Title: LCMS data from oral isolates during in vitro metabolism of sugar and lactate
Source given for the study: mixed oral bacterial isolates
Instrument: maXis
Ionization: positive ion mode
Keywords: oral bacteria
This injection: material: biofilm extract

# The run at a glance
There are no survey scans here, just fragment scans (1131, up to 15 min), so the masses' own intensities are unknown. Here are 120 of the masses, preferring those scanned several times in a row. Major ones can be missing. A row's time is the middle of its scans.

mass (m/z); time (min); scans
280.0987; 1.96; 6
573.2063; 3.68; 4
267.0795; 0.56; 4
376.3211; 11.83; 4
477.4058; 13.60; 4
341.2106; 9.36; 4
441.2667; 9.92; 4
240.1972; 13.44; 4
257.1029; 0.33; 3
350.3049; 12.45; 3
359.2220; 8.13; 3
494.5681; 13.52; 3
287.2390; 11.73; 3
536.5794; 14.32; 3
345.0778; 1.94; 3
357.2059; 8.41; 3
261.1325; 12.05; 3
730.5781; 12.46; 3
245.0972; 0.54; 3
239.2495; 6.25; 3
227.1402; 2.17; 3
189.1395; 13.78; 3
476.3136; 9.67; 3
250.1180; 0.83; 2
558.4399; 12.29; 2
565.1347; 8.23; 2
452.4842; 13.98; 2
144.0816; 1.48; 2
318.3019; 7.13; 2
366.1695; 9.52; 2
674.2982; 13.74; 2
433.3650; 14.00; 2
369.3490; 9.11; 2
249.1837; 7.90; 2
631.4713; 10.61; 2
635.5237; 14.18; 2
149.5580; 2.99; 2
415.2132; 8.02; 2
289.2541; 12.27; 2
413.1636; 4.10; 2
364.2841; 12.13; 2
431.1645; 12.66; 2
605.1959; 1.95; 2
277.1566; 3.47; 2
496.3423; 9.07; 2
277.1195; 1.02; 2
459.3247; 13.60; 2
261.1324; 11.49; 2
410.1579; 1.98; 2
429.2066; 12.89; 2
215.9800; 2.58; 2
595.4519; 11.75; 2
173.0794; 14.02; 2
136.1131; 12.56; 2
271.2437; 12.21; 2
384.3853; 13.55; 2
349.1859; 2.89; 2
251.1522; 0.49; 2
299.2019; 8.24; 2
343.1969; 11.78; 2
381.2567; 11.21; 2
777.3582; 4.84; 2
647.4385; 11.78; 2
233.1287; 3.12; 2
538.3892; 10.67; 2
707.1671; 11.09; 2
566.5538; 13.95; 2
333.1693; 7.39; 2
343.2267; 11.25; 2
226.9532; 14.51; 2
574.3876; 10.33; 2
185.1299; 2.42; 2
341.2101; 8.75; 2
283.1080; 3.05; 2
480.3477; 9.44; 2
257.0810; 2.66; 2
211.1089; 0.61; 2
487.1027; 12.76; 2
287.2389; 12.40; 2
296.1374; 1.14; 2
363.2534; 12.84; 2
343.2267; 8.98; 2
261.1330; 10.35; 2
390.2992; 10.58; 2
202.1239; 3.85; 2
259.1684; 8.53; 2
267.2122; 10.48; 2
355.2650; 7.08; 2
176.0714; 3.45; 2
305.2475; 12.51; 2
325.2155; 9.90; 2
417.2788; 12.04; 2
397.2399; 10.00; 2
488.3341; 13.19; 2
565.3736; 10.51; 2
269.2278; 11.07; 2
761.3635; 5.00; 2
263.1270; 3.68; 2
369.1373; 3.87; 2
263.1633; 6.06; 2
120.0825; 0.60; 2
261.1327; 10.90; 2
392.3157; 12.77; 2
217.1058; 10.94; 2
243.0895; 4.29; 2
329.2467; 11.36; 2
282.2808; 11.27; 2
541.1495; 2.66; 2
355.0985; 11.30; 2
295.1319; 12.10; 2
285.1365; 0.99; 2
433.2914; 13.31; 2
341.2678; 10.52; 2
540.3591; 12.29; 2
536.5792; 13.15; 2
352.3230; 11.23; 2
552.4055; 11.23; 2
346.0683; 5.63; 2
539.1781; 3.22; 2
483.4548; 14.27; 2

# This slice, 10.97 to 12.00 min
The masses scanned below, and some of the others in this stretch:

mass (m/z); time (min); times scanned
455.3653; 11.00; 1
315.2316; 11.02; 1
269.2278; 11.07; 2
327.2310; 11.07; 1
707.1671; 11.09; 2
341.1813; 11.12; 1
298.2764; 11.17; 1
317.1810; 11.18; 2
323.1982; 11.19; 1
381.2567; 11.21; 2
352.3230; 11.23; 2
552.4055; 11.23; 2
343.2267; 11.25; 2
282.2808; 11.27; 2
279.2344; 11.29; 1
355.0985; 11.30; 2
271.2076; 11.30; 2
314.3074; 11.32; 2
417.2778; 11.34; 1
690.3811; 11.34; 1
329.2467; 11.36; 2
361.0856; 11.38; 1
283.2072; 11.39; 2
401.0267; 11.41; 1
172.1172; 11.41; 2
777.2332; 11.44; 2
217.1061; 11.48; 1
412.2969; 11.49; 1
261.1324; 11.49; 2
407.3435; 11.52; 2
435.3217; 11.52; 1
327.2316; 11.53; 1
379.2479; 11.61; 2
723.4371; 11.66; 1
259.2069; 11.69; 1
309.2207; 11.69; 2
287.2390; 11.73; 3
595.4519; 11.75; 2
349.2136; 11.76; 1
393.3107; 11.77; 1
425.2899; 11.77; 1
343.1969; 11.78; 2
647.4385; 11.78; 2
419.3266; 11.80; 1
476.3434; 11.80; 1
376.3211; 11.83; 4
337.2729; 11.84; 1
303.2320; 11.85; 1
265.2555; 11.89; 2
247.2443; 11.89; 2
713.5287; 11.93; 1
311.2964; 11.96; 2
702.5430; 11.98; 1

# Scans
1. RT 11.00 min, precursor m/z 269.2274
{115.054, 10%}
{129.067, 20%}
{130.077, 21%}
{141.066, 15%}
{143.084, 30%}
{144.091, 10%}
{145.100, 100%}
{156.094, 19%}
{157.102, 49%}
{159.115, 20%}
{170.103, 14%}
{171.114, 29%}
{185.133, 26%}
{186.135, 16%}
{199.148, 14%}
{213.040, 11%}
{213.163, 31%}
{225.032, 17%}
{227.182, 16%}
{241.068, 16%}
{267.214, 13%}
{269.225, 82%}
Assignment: Composition C20H29+; not identified further. (p = 1.00).
Fragment ions:
- 115.054 = C9H7+
- 143.084 = C11H11+
- 145.100 = C11H13+
- 157.102 = C12H13+
- 159.115 = C12H15+
- 171.114 = C13H15+ loss of C7H14
- 185.133 = C14H17+ loss of C6H12
- 199.148 = C15H19+ loss of C5H10
- 213.163 = C16H21+ loss of C4H8
- 269.225 = C20H29+ (precursor)

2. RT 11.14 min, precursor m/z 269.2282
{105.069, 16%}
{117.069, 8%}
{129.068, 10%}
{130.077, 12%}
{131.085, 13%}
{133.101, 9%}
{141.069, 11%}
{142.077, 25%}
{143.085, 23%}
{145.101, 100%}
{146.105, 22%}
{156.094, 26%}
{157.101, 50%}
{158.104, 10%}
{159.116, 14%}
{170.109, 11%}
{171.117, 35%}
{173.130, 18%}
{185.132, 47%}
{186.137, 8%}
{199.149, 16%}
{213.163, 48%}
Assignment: Composition C20H29+; not identified further. (p = 1.00).
Fragment ions:
- 105.069 = C8H9+
- 117.069 = C9H9+
- 129.068 = C10H9+
- 131.085 = C10H11+
- 133.101 = C10H13+
- 141.069 = C11H9+
- 143.085 = C11H11+
- 145.101 = C11H13+
- 157.101 = C12H13+
- 159.116 = C12H15+
- 171.117 = C13H15+ loss of C7H14
- 185.132 = C14H17+ loss of C6H12
- 199.149 = C15H19+ loss of C5H10
- 213.163 = C16H21+ loss of C4H8

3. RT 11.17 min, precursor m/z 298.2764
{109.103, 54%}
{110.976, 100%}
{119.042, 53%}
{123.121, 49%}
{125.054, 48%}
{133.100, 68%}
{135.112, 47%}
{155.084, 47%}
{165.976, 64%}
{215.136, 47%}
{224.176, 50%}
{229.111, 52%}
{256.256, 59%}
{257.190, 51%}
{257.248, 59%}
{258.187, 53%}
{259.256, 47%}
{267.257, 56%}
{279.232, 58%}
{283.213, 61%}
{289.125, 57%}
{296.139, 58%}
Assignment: Ion formula probably C18H36NO2+. Much of the strong signal is not assigned to this ion.

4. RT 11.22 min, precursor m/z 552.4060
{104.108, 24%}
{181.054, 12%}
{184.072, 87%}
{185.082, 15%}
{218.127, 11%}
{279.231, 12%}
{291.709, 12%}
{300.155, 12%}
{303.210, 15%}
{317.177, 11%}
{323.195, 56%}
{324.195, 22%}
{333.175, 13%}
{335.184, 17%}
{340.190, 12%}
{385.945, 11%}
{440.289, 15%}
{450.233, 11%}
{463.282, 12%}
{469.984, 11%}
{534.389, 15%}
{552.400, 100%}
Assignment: Ion formula probably C28H59NO7P+. (p = 0.60).
Fragment ions:
- 104.108 = C5H14NO+
- 184.072 = C5H15NO4P+
- 185.082 = C9H13O4+
- 279.231 = C18H31O2+
- 300.155 = C11H27NO6P+
- 323.195 = C15H32O5P+
- 324.195 = C14H31NO5P+
- 340.190 = C14H31NO6P+
- 534.389 = C28H57NO6P+ loss of H2O
- 552.400 = C28H59NO7P+ (precursor)

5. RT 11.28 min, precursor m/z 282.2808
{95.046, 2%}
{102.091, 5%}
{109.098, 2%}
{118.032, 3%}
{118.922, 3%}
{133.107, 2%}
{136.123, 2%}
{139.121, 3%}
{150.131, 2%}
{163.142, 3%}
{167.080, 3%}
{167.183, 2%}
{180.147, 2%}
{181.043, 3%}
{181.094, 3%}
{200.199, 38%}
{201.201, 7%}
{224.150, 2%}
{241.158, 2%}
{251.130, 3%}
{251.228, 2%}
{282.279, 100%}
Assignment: C18H36NO+; most likely C18H35NO as [M+H]+. No structure assigned. (p = 0.81).
Fragment ions:
- 102.091 = C5H12NO+
- 200.199 = C12H26NO+ loss of C6H10
- 282.279 = C18H36NO+ (precursor)

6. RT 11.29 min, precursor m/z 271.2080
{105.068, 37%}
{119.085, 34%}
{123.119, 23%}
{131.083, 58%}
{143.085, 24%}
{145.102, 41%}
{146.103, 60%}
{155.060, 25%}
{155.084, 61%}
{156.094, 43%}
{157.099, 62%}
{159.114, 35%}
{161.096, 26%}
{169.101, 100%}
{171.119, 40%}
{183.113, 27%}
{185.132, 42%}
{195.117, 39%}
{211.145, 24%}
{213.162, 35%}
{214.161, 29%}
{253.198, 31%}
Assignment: Ion formula probably C19H27O+.

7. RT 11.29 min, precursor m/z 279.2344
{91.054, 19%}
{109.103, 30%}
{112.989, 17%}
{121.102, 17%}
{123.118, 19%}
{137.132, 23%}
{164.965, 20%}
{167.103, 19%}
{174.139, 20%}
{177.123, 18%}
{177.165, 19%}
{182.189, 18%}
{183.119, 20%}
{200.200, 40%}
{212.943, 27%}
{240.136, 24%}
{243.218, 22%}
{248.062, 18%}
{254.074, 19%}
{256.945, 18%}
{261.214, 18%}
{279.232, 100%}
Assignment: Ion formula probably C18H31O2+. This scan alone may not settle the call. Much of the strong signal is not assigned to this ion.

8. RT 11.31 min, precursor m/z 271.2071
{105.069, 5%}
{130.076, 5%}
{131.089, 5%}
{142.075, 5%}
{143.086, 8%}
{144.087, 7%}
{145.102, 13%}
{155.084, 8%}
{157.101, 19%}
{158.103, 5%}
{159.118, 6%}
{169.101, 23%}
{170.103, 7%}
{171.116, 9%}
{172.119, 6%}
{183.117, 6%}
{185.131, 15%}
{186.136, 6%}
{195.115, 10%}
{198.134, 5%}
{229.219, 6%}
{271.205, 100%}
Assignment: Composition C19H27O+; not identified further. (p = 0.98).
Fragment ions:
- 105.069 = C8H9+
- 143.086 = C11H11+
- 145.102 = C11H13+
- 155.084 = C12H11+
- 157.101 = C12H13+
- 159.118 = C12H15+
- 169.101 = C13H13+
- 171.116 = C13H15+
- 183.117 = C14H15+ loss of C5H12O
- 185.131 = C14H17+ loss of C5H10O
- 271.205 = C19H27O+ (precursor)

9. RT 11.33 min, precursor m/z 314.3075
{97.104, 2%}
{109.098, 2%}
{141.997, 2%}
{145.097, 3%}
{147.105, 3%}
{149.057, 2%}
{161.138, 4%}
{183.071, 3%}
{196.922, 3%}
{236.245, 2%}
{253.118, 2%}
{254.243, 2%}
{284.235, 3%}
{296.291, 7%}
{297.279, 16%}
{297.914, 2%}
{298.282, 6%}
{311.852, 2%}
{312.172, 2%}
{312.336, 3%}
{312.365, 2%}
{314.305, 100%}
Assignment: C19H40NO2+; most likely C19H39NO2 as [M+H]+. No structure assigned.

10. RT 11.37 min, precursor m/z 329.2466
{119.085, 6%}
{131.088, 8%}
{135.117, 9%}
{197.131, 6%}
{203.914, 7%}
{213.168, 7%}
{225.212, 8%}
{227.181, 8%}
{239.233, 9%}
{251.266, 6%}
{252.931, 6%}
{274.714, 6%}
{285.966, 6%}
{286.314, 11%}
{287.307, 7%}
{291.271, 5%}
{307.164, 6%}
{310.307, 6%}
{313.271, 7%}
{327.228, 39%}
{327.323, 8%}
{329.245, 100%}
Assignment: Low-mass fragments fit 135.117 C10H15+. Tentative formulas, best first: C22H33O2+, score 0.09.

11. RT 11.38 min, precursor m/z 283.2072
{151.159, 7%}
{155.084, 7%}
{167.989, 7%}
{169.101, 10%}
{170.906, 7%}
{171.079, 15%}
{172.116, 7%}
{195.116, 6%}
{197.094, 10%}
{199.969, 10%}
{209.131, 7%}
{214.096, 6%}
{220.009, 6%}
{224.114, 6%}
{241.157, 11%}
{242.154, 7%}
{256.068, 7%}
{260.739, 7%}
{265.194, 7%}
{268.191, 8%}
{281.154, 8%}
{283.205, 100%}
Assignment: Ion formula probably C20H27O+.

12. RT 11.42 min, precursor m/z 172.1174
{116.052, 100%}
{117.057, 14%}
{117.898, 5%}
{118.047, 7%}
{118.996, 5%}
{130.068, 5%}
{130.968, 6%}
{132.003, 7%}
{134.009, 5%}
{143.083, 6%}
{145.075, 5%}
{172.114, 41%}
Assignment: C9H18NS+; most likely C9H17NS as [M+H]+. No structure assigned. (p = 0.83).
Fragment ions:
- 116.052 = C5H10NS+ loss of C4H8
- 130.068 = C6H12NS+ loss of C3H6
- 172.114 = C9H18NS+ (precursor)

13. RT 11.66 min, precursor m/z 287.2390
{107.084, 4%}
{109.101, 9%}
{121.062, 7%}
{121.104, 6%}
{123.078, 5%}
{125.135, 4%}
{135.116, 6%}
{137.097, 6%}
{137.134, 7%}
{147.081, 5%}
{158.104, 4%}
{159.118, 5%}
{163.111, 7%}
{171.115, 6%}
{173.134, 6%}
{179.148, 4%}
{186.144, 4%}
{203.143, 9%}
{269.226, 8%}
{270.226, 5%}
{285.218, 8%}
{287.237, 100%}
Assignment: Composition C20H31O+; not identified further. (p = 0.98).
Fragment ions:
- 107.084 = C8H11+
- 109.101 = C8H13+
- 123.078 = C8H11O+
- 135.116 = C10H15+
- 137.097 = C9H13O+
- 137.134 = C10H17+
- 147.081 = C10H11O+
- 159.118 = C12H15+
- 163.111 = C11H15O+
- 171.115 = C13H15+
- 173.134 = C13H17+
- 203.143 = C14H19O+ loss of C6H12
- 269.226 = C20H29+ loss of H2O
- 287.237 = C20H31O+ (precursor)

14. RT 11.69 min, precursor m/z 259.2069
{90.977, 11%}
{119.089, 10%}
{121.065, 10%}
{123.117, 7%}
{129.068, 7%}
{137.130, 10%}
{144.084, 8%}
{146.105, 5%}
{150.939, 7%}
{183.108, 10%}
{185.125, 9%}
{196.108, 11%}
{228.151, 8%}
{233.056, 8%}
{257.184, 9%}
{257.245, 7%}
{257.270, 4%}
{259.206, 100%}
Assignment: Ion formula probably C16H28NaO+. Another ion of the same compound would help confirm this.

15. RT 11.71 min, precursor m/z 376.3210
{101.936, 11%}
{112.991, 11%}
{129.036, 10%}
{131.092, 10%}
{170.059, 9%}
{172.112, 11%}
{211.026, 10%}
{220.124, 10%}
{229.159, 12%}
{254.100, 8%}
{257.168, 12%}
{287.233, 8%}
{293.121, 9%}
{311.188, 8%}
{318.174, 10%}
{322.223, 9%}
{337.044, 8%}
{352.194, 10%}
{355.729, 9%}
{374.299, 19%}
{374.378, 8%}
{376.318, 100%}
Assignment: Ion formula probably C24H42NO2+. This scan alone may not settle the call.

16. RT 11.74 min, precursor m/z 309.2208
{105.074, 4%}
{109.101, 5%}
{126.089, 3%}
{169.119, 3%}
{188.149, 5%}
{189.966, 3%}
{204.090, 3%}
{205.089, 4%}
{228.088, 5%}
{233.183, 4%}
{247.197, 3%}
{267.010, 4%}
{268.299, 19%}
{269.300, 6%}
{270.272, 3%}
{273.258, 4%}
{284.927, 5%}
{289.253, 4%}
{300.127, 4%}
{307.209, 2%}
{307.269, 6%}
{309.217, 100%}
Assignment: Composition C20H30NaO+; not identified further. Another ion of the same compound would help confirm this.

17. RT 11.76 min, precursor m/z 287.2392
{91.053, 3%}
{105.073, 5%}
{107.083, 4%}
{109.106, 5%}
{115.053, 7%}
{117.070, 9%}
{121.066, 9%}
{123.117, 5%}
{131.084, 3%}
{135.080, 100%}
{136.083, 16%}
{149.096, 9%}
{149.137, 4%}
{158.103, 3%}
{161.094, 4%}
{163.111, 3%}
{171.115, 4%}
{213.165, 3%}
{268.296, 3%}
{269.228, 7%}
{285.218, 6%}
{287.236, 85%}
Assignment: Composition C20H31O+; not identified further. (p = 0.94).
Fragment ions:
- 115.053 = C9H7+
- 117.070 = C9H9+
- 121.066 = C8H9O+
- 123.117 = C9H15+
- 135.080 = C9H11O+
- 149.096 = C10H13O+
- 269.228 = C20H29+ loss of H2O
- 287.236 = C20H31O+ (precursor)

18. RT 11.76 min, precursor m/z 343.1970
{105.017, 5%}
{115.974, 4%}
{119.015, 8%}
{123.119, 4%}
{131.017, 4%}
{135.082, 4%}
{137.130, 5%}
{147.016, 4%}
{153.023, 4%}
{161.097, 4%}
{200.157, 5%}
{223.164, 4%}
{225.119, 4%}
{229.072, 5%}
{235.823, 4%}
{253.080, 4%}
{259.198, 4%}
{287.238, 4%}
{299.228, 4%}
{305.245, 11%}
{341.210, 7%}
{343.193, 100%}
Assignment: Ion formula probably C15H27N4O5+. This spectrum alone may not be enough to confirm it.

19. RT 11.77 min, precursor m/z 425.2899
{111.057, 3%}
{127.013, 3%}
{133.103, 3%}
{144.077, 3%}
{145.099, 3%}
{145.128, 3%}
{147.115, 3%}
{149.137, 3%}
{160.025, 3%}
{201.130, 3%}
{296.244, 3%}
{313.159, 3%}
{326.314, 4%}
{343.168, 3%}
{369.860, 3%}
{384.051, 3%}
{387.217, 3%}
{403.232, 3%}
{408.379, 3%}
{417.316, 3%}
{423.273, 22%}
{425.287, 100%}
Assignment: Neutral losses: C5H7NO3 to 296.244. Low-mass fragments fit 111.057 C5H7N2O+.

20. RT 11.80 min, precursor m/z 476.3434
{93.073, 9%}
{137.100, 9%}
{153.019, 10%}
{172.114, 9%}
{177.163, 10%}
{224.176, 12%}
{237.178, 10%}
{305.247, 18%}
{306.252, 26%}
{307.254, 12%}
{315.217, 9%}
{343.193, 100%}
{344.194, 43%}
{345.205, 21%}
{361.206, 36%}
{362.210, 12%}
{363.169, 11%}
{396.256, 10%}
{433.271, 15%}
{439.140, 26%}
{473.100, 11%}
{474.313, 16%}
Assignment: Not annotated.

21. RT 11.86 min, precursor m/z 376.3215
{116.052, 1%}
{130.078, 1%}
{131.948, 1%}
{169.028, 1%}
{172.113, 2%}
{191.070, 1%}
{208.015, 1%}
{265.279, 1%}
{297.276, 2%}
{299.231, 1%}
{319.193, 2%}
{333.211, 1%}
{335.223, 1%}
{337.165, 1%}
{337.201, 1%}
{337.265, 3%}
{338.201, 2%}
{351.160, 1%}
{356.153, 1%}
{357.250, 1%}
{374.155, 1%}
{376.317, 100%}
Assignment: Ion formula probably C24H42NO2+. This scan alone may not settle the call.

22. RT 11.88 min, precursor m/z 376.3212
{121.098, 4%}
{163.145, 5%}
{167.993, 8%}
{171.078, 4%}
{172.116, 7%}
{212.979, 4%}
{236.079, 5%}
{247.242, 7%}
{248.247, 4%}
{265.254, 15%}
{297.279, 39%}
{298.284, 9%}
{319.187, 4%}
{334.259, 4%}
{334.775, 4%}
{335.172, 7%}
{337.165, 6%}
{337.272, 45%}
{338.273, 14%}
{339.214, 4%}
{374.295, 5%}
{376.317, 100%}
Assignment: Ion formula probably C24H42NO2+. This scan alone may not settle the call.

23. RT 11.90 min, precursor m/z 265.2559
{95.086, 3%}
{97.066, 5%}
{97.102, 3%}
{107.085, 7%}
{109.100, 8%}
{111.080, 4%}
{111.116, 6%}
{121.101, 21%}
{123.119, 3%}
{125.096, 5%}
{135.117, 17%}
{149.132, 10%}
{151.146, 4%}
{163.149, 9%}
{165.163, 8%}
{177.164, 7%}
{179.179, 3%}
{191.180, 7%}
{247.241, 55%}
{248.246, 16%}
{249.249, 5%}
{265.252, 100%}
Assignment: Composition C18H33O+; not identified further. (p = 1.00).
Fragment ions:
- 95.086 = C7H11+
- 97.066 = C6H9O+
- 97.102 = C7H13+
- 107.085 = C8H11+
- 109.100 = C8H13+
- 111.080 = C7H11O+
- 111.116 = C8H15+
- 121.101 = C9H13+
- 125.096 = C8H13O+
- 135.117 = C10H15+
- 149.132 = C11H17+
- 163.149 = C12H19+
- 165.163 = C12H21+
- 177.164 = C13H21+ loss of C5H12O
- 179.179 = C13H23+ loss of C5H10O
- 191.180 = C14H23+ loss of C4H10O
- 247.241 = C18H31+ loss of H2O
- 265.252 = C18H33O+ (precursor)

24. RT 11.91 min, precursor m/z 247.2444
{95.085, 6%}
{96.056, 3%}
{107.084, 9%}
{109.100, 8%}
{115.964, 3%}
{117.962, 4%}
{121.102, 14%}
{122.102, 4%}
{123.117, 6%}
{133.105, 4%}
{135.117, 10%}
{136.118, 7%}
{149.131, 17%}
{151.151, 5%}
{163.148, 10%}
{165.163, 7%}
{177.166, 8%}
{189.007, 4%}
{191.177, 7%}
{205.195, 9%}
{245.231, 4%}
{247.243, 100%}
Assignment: Composition C18H31+; not identified further. (p = 1.00).
Fragment ions:
- 95.085 = C7H11+
- 107.084 = C8H11+
- 109.100 = C8H13+
- 121.102 = C9H13+
- 123.117 = C9H15+
- 135.117 = C10H15+
- 149.131 = C11H17+ loss of C7H14
- 163.148 = C12H19+ loss of C6H12
- 165.163 = C12H21+ loss of C6H10
- 191.177 = C14H23+ loss of C4H8
- 205.195 = C15H25+ loss of C3H6
- 247.243 = C18H31+ (precursor)

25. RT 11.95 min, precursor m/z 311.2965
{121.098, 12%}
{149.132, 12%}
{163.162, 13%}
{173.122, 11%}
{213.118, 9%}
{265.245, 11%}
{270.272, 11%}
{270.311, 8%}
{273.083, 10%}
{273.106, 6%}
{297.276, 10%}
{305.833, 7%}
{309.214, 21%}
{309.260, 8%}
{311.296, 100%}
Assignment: Ion formula probably C20H39O2+. This scan alone may not settle the call.

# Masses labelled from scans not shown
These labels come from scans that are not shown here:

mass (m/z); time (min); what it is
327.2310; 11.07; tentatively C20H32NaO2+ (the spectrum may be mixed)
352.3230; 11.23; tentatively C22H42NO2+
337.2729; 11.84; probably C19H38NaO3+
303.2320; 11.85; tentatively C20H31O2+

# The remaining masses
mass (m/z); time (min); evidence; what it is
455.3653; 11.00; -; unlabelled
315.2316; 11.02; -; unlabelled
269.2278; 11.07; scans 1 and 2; C20H29+
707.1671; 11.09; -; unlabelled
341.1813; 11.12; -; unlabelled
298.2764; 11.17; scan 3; tentatively C18H36NO2+ (the spectrum may be mixed)
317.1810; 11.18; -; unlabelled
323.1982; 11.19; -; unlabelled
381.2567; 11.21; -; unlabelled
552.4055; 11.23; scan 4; tentatively C28H59NO7P+
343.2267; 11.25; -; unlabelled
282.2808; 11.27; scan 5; probably C18H35NO [M+H]+
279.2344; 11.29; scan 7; tentatively C18H31O2+ (the spectrum may be mixed)
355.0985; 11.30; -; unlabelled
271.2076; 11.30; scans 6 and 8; tentatively C19H27O+
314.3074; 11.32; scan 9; probably C19H39NO2 [M+H]+
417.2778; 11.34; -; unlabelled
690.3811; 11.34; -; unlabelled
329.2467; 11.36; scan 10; unlabelled
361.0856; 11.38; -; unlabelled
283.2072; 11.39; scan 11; tentatively C20H27O+
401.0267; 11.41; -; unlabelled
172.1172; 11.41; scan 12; probably C9H17NS [M+H]+
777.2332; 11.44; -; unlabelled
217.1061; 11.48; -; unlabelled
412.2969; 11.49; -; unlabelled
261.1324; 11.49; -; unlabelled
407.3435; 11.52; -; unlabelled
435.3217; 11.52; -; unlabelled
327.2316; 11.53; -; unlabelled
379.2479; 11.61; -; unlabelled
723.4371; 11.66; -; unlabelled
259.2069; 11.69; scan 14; tentatively C16H28NaO+
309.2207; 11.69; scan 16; probably C20H30NaO+
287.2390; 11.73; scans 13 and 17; C20H31O+
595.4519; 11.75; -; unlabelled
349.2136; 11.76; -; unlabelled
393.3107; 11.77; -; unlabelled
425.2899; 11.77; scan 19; unlabelled
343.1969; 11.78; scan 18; tentatively C15H27N4O5+
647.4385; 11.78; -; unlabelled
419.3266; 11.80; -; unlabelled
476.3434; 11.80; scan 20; unlabelled
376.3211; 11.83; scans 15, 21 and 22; tentatively C24H42NO2+
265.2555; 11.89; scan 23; C18H33O+
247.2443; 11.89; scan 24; C18H31+
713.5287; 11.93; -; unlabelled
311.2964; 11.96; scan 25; tentatively C20H39O2+
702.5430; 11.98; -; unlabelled